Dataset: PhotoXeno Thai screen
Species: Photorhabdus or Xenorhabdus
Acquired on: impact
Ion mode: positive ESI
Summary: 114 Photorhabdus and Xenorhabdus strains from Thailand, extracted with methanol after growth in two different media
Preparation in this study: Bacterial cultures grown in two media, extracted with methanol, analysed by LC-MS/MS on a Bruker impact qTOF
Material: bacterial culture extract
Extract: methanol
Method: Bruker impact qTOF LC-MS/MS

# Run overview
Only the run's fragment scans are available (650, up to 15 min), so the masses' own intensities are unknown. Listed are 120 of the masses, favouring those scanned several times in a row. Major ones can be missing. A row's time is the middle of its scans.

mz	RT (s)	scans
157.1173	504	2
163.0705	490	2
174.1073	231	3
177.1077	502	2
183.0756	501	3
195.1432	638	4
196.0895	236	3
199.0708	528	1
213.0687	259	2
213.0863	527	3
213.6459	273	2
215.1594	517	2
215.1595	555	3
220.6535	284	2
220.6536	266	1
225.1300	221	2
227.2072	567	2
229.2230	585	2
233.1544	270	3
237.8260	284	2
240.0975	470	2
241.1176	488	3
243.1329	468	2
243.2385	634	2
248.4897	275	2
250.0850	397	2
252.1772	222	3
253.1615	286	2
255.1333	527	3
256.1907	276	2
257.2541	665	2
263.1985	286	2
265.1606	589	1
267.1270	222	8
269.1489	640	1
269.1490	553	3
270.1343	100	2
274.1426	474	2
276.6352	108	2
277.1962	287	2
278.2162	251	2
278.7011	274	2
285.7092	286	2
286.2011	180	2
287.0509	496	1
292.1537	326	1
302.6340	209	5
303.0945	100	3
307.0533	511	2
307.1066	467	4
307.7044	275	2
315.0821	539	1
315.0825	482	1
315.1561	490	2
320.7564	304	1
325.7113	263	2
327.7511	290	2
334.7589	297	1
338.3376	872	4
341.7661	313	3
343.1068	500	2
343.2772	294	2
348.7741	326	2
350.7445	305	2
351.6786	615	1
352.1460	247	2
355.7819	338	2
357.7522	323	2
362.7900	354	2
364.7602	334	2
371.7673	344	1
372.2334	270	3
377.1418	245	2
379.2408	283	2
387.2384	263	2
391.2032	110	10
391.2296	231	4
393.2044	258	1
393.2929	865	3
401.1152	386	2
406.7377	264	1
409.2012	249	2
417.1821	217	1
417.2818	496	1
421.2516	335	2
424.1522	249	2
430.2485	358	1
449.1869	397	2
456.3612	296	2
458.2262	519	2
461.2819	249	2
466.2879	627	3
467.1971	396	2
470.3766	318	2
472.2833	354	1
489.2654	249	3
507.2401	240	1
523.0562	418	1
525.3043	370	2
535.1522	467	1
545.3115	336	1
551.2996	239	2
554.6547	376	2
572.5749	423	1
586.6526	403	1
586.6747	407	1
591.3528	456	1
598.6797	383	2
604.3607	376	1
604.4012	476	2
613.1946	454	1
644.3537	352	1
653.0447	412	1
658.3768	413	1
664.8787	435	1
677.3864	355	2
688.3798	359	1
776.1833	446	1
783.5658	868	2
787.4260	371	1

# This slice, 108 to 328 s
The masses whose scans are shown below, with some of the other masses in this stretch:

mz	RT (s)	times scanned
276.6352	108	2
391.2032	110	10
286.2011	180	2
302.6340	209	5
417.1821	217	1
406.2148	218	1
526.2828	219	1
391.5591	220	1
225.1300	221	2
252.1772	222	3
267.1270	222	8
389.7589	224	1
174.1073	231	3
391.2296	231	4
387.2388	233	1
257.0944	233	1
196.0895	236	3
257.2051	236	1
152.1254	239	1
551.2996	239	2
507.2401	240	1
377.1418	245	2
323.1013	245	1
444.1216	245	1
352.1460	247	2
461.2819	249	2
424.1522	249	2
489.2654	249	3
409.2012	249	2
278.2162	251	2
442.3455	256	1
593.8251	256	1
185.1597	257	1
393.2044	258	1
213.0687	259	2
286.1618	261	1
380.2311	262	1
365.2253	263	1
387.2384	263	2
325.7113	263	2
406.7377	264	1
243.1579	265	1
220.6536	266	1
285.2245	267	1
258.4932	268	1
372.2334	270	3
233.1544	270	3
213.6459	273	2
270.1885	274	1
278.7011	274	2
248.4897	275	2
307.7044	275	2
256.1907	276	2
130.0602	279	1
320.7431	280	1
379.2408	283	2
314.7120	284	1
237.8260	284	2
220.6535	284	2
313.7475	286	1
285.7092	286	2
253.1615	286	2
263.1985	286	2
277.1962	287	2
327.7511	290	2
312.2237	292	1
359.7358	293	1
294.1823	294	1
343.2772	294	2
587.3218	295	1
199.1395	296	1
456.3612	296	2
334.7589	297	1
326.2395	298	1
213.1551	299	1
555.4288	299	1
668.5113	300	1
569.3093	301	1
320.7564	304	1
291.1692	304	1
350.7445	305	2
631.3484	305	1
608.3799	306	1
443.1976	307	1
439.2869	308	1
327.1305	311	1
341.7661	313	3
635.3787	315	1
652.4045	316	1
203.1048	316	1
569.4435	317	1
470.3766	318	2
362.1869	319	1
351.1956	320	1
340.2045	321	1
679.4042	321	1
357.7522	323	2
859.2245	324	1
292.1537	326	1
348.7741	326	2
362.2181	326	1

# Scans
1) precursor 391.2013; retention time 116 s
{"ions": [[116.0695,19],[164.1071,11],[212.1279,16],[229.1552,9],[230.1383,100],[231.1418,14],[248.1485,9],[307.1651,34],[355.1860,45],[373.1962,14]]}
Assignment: Likely formula C17H30N2O8 ([M+H]+, ion C17H31N2O8+). Estimated probability 0.93.
Assigned peaks: m/z 373.1962 C17H29N2O7+ loss of H2O; m/z 355.1860 C17H27N2O6+ loss of 2 H2O; m/z 307.1651 C16H23N2O4+; m/z 248.1485 C11H22NO5+; m/z 230.1383 C11H20NO4+; m/z 229.1552 C11H21N2O3+; m/z 212.1279 C11H18NO3+; m/z 164.1071 C10H14NO+; m/z 116.0695 C5H10NO2+
Ranked candidates for C17H30N2O8 [M+H]+: CC(C)CC(NCC(=O)C(O)C(O)C(O)CO)C(=O)N1CCCC1C(=O)O (in silico) 0.17; CCC(C)C(NCC(=O)C(O)C(O)C(O)CO)C(=O)N1CCCC1C(=O)O (in silico) 0.03; something else 0.80

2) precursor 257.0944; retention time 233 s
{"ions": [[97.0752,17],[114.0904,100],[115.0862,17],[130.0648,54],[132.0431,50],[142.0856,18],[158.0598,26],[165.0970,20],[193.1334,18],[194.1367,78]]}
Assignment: By mass alone: 115.0862 C5H11N2O+.

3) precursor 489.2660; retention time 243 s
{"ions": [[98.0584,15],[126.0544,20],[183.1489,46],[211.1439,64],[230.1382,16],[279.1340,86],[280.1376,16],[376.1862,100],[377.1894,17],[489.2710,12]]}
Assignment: Likely formula C25H36N4O6 ([M+H]+, ion C25H37N4O6+). Estimated probability 0.99.
Assigned peaks: m/z 489.2710 C25H37N4O6+ (precursor); m/z 230.1382 C11H20NO4+; m/z 211.1439 C11H19N2O2+; m/z 183.1489 C10H19N2O+; m/z 126.0544 C6H8NO2+; m/z 98.0584 C5H8NO+
Ranked candidates for C25H36N4O6 [M+H]+: CCC(C)C(N)C(=O)N1CCCC1C(=O)N1CCCC1C(=O)NC(Cc1ccc(O)cc1)C(=O)O (in silico) 0.07; CC(C)CC(N)C(=O)N1CCCC1C(=O)N1CCCC1C(=O)NC(Cc1ccc(O)cc1)C(=O)O (in silico) 0.05; something else 0.88

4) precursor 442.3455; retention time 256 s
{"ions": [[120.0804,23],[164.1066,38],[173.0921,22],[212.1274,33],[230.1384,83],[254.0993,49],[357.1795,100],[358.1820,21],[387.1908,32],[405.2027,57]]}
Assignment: No confident match or formula.

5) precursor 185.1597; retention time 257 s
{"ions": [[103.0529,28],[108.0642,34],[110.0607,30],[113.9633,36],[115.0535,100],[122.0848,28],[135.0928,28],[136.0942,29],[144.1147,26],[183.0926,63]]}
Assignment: No confident match or formula.

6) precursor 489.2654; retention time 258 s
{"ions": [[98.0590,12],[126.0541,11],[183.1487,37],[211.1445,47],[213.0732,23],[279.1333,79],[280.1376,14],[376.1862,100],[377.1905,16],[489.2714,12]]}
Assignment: Likely formula C25H36N4O6 ([M+H]+, ion C25H37N4O6+). Estimated probability 0.96.
Assigned peaks: m/z 489.2714 C25H37N4O6+ (precursor); m/z 213.0732 C10H13O5+; m/z 183.1487 C10H19N2O+; m/z 126.0541 C6H8NO2+; m/z 98.0590 C5H8NO+
Ranked candidates for C25H36N4O6 [M+H]+: CCC(C)C(N)C(=O)N1CCCC1C(=O)N1CCCC1C(=O)NC(Cc1ccc(O)cc1)C(=O)O (in silico) 0.07; CC(C)CC(N)C(=O)N1CCCC1C(=O)N1CCCC1C(=O)NC(Cc1ccc(O)cc1)C(=O)O (in silico) 0.05; something else 0.88

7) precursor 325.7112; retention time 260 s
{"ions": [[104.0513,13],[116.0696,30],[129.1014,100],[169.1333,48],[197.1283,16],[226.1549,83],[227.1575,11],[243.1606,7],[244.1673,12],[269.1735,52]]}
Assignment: By mass alone: 116.0696 C5H10NO2+.

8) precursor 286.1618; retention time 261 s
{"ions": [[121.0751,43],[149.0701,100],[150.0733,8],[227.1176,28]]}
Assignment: Best ion formula, uncertain: C15H20N5O+. A better scan would help confirm this. Estimated probability 0.66.
Assigned peaks: m/z 227.1176 C14H15N2O+ loss of CH5N3; m/z 149.0701 C8H9N2O+; m/z 121.0751 C7H9N2+

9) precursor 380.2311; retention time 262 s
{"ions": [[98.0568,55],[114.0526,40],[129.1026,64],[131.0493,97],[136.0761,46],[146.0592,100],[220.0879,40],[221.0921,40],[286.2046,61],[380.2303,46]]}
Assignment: Candidate ion formulas, none certain: C23H30N3O2+, score 0.57. If right, neutral C23H29N3O2, [M+H]+. If C23H30N3O2+: fragments: 146.0592 C9H8NO+, 136.0761 C8H10NO+, 131.0493 C9H7O+, 129.1026 C6H13N2O+, 114.0526 C5H8NO2+.

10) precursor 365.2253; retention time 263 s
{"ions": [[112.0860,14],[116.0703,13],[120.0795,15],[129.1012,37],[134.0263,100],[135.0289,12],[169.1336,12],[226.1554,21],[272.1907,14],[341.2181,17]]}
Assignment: By mass alone: 116.0703 C5H10NO2+.

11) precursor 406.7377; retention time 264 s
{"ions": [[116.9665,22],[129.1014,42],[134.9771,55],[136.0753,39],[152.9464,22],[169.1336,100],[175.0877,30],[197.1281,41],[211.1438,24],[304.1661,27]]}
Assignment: No confident match or formula.

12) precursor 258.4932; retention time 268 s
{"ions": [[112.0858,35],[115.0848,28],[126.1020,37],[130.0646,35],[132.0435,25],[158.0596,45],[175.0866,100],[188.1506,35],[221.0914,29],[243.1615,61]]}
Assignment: Unknown.

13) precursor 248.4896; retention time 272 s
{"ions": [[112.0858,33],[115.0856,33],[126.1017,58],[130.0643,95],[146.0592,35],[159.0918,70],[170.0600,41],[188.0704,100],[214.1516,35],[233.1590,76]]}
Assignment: Unassigned.

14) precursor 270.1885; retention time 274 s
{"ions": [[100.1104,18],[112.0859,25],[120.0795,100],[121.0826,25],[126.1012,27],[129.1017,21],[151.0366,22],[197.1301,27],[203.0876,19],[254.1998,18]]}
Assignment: By mass alone: 100.1104 C6H14N+.

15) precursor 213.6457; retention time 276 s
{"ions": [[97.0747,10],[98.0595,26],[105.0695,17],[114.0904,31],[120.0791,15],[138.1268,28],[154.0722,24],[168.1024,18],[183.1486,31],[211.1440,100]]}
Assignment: No annotation.

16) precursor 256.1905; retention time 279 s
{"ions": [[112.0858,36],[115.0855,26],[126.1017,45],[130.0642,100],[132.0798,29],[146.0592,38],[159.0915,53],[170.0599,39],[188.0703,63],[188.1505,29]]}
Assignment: Unassigned.

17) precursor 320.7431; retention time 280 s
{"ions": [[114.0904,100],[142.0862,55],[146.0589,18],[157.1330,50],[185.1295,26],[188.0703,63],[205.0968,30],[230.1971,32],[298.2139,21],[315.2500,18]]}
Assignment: Not annotated.

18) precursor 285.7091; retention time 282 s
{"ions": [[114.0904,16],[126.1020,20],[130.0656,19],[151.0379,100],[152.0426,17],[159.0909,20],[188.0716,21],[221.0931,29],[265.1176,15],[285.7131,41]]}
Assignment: No confident match or formula.

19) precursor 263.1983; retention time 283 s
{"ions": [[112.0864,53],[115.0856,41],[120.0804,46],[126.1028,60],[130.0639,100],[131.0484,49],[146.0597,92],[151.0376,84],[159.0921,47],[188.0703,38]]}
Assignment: By mass alone: 115.0856 C5H11N2O+.

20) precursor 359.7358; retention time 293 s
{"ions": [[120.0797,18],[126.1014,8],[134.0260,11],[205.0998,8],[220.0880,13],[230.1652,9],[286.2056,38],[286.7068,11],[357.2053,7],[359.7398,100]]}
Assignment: No confident match or formula.

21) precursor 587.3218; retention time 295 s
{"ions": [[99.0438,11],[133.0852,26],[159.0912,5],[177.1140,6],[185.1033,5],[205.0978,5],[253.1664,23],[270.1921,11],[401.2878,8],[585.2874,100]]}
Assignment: Best ion formula, uncertain: C26H51O14+. A better scan would help confirm this.

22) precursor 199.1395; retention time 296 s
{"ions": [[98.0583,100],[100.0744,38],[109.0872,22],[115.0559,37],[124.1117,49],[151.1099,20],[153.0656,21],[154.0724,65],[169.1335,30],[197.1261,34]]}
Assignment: No confident match or formula.

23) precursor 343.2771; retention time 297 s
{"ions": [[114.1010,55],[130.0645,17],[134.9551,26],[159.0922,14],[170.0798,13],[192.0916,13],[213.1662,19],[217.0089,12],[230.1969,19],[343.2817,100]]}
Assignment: Best ion formula, uncertain: C16H35N6O2+. A better scan would help confirm this. Estimated probability 0.77.
Assigned peaks: m/z 343.2817 C16H35N6O2+ (precursor); m/z 230.1969 C10H24N5O+; m/z 159.0922 C10H11N2+; m/z 130.0645 C9H8N+; m/z 114.1010 C5H12N3+

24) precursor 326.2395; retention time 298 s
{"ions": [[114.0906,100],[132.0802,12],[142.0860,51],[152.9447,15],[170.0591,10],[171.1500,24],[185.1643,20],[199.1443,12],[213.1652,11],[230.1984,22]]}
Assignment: By mass alone: 171.1500 C9H19N2O+. Candidate ion formulas, none certain: C17H32N3O3+, score 0.09.

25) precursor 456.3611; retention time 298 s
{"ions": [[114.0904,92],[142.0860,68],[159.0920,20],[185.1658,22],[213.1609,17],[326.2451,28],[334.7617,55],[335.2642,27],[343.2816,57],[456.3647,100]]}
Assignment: Unassigned.

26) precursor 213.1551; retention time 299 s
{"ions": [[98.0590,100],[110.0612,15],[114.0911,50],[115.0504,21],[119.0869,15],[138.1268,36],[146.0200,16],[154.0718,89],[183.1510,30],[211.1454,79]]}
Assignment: Unknown.

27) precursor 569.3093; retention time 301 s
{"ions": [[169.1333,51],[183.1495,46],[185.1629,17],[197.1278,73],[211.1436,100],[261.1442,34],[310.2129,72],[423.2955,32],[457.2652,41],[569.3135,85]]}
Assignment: Tentatively dodecaethylene glycol, OCCOCCOCCOCCOCCOCCOCCOCCOCCOCCOCCOCCO (C24H50O13, [M+Na]+). Another ion of the same compound would help confirm this. Estimated probability 0.65.
Assigned peaks: m/z 569.3135 C24H50NaO13+ (precursor); m/z 457.2652 C20H41O11+; m/z 423.2955 C21H43O8+

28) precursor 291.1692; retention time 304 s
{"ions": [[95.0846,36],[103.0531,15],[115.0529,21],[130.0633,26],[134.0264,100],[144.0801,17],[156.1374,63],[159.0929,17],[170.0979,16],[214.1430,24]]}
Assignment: Likely formula C16H22N2O3 ([M+H]+, ion C16H23N2O3+). A better scan would help confirm this. Estimated probability 0.71.
Assigned peaks: m/z 214.1430 C11H20NO3+ loss of C5H3N; m/z 156.1374 C9H18NO+; m/z 144.0801 C10H10N+; m/z 130.0633 C9H8N+; m/z 115.0529 C9H7+; m/z 103.0531 C8H7+; m/z 95.0846 C7H11+

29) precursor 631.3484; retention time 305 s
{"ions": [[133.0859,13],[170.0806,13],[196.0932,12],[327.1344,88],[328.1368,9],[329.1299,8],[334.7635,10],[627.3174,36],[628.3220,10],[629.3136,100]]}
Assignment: Best ion formula, uncertain: C28H55O15+. A better scan would help confirm this. Some main peaks are unassigned, so the spectrum may be mixed.

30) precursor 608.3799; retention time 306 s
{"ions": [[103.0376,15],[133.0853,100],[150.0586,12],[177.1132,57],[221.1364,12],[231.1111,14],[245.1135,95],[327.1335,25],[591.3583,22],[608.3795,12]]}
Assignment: Best ion formula, uncertain: C26H58NO14+. Estimated probability 0.83.
Assigned peaks: m/z 608.3795 C26H58NO14+ (precursor); m/z 591.3583 C26H55O14+ loss of NH3; m/z 245.1135 C15H17O3+; m/z 221.1364 C10H21O5+; m/z 133.0853 C6H13O3+; m/z 103.0376 C4H7O3+

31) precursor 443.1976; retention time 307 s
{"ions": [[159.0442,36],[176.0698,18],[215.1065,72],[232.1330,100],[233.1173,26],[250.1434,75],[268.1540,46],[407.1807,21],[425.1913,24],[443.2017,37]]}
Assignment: [M+H]+ of C20H30N2O9, probably Amicoumacin B, CC(C)CC(NC(=O)C(O)C(O)C(N)CC(=O)O)C(O)Cc1cccc(O)c1C(=O)O. Estimated probability 0.74. Class: Carboxylic acids and derivatives.
Assigned peaks: m/z 443.2017 C20H31N2O9+ (precursor); m/z 425.1913 C20H29N2O8+ loss of H2O; m/z 407.1807 C20H27N2O7+ loss of 2 H2O; m/z 268.1540 C14H22NO4+ (*NC(CC(C)C)C(O)Cc1cccc(O)c1C(=O)O); m/z 250.1434 C14H20NO3+; m/z 233.1173 C14H17O3+; m/z 232.1330 C14H18NO2+; m/z 215.1065 C14H15O2+; m/z 176.0698 C10H10NO2+; m/z 159.0442 C10H7O2+
Ranked candidates for C20H30N2O9 [M+H]+: Amicoumacin B, CC(C)CC(NC(=O)C(O)C(O)C(N)CC(=O)O)C(O)Cc1cccc(O)c1C(=O)O 0.74; something else 0.26

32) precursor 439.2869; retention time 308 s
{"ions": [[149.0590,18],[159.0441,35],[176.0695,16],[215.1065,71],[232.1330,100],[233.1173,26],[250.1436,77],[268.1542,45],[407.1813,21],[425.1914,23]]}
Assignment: Best ion formula, uncertain: C22H39N4O5+. Estimated probability 0.59.
Assigned peaks: m/z 268.1542 C14H22NO4+; m/z 250.1436 C14H20NO3+; m/z 233.1173 C14H17O3+; m/z 232.1330 C14H18NO2+; m/z 215.1065 C14H15O2+; m/z 176.0695 C10H10NO2+; m/z 159.0441 C10H7O2+; m/z 149.0590 C9H9O2+

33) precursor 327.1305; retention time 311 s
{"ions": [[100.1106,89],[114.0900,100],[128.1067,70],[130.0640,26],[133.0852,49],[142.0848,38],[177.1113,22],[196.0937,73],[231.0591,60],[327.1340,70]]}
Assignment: Best ion formula, uncertain: C18H19N2O4+. This spectrum alone may not be enough to confirm it. Estimated probability 0.57.
Assigned peaks: m/z 327.1340 C18H19N2O4+ (precursor); m/z 196.0937 C10H14NO3+; m/z 142.0848 C7H12NO2+; m/z 130.0640 C9H8N+; m/z 114.0900 C6H12NO+
Ranked candidates for C18H18N2O4 [M+H]+: O=C1NC(Cc2ccc(O)c(O)c2)C(=O)NC1Cc1ccccc1 0.23; something else 0.77

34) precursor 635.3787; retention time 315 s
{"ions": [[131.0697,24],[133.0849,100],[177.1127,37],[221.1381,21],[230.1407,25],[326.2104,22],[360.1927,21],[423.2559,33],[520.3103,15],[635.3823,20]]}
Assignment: [M+H]+ of C28H58O15, probably HO-PEG14-OH, OCCOCCOCCOCCOCCOCCOCCOCCOCCOCCOCCOCCOCCOCCO. A better scan would help confirm this. Estimated probability 0.78.
Assigned peaks: m/z 635.3823 C28H59O15+ (precursor); m/z 221.1381 C10H21O5+ (*CCOCCOCCOCCOCCO); m/z 133.0849 C6H13O3+ (*CCOCCOCCO); m/z 131.0697 C6H11O3+
Ranked candidates for C28H58O15 [M+H]+: HO-PEG14-OH, OCCOCCOCCOCCOCCOCCOCCOCCOCCOCCOCCOCCOCCOCCO 0.78; COC(COCCO)COCC(COCC(COCC(COCC(COCC(COCCO)OC)OC)OC)OC)OC 0.03; something else 0.19

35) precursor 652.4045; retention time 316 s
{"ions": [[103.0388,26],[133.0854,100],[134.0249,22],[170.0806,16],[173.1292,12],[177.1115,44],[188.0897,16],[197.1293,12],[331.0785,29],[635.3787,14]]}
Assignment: Appears at about the same time as scan 34, and together they fit one molecule, C28H58O15, as [M+H]+ there and [M+NH4]+ here. [M+NH4]+ of C28H58O15, probably HO-PEG14-OH, OCCOCCOCCOCCOCCOCCOCCOCCOCCOCCOCCOCCOCCOCCO. Estimated probability 0.79.
Assigned peaks: m/z 635.3787 C28H59O15+ loss of NH3; m/z 197.1293 C15H17+; m/z 188.0897 C8H14NO4+; m/z 170.0806 C8H12NO3+; m/z 133.0854 C6H13O3+ (*CCOCCOCCO); m/z 103.0388 C4H7O3+
Ranked candidates for C28H58O15 [M+NH4]+: HO-PEG14-OH, OCCOCCOCCOCCOCCOCCOCCOCCOCCOCCOCCOCCOCCOCCO 0.79; something else 0.21

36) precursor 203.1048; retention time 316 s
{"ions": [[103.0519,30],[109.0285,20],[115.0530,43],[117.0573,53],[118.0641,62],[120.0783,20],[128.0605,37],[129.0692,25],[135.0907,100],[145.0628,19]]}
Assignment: Best ion formula, uncertain: C13H15O2+. A better scan would help confirm this. Some main peaks are unassigned, so the spectrum may be mixed.

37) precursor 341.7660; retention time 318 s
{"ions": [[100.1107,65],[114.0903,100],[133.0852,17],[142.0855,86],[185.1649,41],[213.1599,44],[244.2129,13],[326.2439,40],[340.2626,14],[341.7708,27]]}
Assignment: By mass alone: 100.1107 C6H14N+.

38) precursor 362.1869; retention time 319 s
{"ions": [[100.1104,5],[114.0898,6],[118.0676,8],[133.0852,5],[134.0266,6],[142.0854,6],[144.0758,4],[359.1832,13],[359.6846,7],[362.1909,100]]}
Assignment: By mass alone: 100.1104 C6H14N+.

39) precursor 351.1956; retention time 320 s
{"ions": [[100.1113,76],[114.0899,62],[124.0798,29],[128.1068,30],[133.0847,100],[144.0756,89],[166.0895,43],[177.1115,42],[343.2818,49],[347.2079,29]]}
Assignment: By mass alone: 100.1113 C6H14N+.

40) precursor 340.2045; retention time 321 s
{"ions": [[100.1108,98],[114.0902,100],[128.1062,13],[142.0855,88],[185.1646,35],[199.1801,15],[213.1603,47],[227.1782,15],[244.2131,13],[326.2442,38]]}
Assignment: By mass alone: 100.1108 C6H14N+.

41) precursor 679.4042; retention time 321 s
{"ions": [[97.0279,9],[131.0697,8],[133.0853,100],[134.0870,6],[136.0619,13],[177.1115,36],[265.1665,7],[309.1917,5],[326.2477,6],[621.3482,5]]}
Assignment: [M+H]+ of C30H62O16, probably HO-PEG15-OH, OCCOCCOCCOCCOCCOCCOCCOCCOCCOCCOCCOCCOCCOCCOCCO. Estimated probability 0.83. Class: Organooxygen compounds.
Assigned peaks: m/z 309.1917 C14H29O7+ (*CCOCCOCCOCCOCCOCCOCCO); m/z 133.0853 C6H13O3+ (*CCOCCOCCO); m/z 131.0697 C6H11O3+; m/z 97.0279 C5H5O2+
Ranked candidates for C30H62O16 [M+H]+: HO-PEG15-OH, OCCOCCOCCOCCOCCOCCOCCOCCOCCOCCOCCOCCOCCOCCOCCO 0.83; something else 0.17

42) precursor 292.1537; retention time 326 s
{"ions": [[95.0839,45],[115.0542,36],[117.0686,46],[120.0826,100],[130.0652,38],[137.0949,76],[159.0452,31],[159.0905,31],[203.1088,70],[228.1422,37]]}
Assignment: Likely formula C13H25NO4S ([M+H]+, ion C13H26NO4S+). A better scan would help confirm this. Estimated probability 0.73.
Assigned peaks: m/z 228.1422 C12H22NOS+ loss of CH2O2 + H2O; m/z 203.1088 C10H19O2S+ loss of C3H7NO2; m/z 159.0452 C7H11O2S+; m/z 137.0949 C9H13O+; m/z 130.0652 C9H8N+; m/z 120.0826 C5H14NS+; m/z 117.0686 C9H9+; m/z 115.0542 C9H7+; m/z 95.0839 C7H11+
Ranked candidates for C13H25NO4S [M+H]+: NC(CCSCCCCCCCCC(=O)O)C(=O)O (in silico) 0.11; something else 0.89

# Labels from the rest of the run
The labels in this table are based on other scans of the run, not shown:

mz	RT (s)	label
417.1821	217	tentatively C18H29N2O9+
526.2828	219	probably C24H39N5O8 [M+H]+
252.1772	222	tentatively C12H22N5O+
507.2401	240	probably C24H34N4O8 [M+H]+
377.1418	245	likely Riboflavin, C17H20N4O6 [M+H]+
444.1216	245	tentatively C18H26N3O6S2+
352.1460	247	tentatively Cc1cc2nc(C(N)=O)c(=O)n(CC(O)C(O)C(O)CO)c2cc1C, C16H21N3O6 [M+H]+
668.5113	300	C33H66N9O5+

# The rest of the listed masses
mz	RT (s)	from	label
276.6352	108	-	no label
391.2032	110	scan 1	probably C17H30N2O8 [M+H]+
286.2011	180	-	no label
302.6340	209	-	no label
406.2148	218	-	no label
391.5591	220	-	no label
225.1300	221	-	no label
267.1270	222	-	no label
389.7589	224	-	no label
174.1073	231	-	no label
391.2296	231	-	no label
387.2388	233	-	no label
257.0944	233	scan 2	no label
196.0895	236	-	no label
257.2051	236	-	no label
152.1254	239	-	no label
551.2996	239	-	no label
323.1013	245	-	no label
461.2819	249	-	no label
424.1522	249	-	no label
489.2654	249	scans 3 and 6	probably C25H36N4O6 [M+H]+
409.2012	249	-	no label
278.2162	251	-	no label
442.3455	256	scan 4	no label
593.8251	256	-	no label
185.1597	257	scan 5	no label
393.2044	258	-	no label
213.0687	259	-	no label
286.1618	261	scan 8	tentatively C15H20N5O+
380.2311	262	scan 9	no label
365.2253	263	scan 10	no label
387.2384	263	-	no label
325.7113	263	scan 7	no label
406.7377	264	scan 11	no label
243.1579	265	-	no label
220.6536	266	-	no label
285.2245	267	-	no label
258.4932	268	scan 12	no label
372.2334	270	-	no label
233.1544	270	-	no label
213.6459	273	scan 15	no label
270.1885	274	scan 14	no label
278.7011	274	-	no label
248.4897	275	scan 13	no label
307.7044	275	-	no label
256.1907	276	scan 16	no label
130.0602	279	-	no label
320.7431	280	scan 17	no label
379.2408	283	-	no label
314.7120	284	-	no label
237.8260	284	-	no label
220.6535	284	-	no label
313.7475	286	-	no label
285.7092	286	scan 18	no label
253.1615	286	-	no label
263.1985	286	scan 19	no label
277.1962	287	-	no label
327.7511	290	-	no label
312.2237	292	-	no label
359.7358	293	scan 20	no label
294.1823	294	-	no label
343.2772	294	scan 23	tentatively C16H35N6O2+
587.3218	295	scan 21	tentatively C26H51O14+
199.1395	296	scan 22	no label
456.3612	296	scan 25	no label
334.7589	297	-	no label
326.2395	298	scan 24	no label
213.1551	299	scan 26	no label
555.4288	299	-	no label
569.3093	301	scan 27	tentatively dodecaethylene glycol, C24H50O13 [M+Na]+, usually a lab contaminant
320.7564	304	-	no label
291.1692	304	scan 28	probably C16H22N2O3 [M+H]+
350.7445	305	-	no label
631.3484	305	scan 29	tentatively C28H55O15+ (the spectrum may be mixed)
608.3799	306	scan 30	tentatively C26H58NO14+
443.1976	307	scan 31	likely Amicoumacin B, C20H30N2O9 [M+H]+
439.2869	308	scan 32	tentatively C22H39N4O5+
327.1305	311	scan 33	tentatively C18H19N2O4+
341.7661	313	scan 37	no label
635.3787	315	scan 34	likely HO-PEG14-OH, C28H58O15 [M+H]+, usually a lab contaminant
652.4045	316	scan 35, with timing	probably [M+NH4]+ of the molecule that gives 635.3787 (likely HO-PEG14-OH), usually a lab contaminant
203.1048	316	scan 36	tentatively C13H15O2+ (the spectrum may be mixed)
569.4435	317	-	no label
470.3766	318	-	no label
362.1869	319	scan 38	no label
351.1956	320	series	probably an ethoxylated polymer, one of a series with steps of C2H4O
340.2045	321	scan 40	no label
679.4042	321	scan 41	likely HO-PEG15-OH, C30H62O16 [M+H]+, usually a lab contaminant
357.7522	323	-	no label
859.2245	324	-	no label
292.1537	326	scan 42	probably C13H25NO4S [M+H]+
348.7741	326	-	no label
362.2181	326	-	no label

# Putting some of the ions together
- At 315 s, 2 masses probably come from one molecule, likely HO-PEG14-OH (C28H58O15), usually a lab contaminant: 635.3787 [M+H]+ and 652.4045 [M+NH4]+.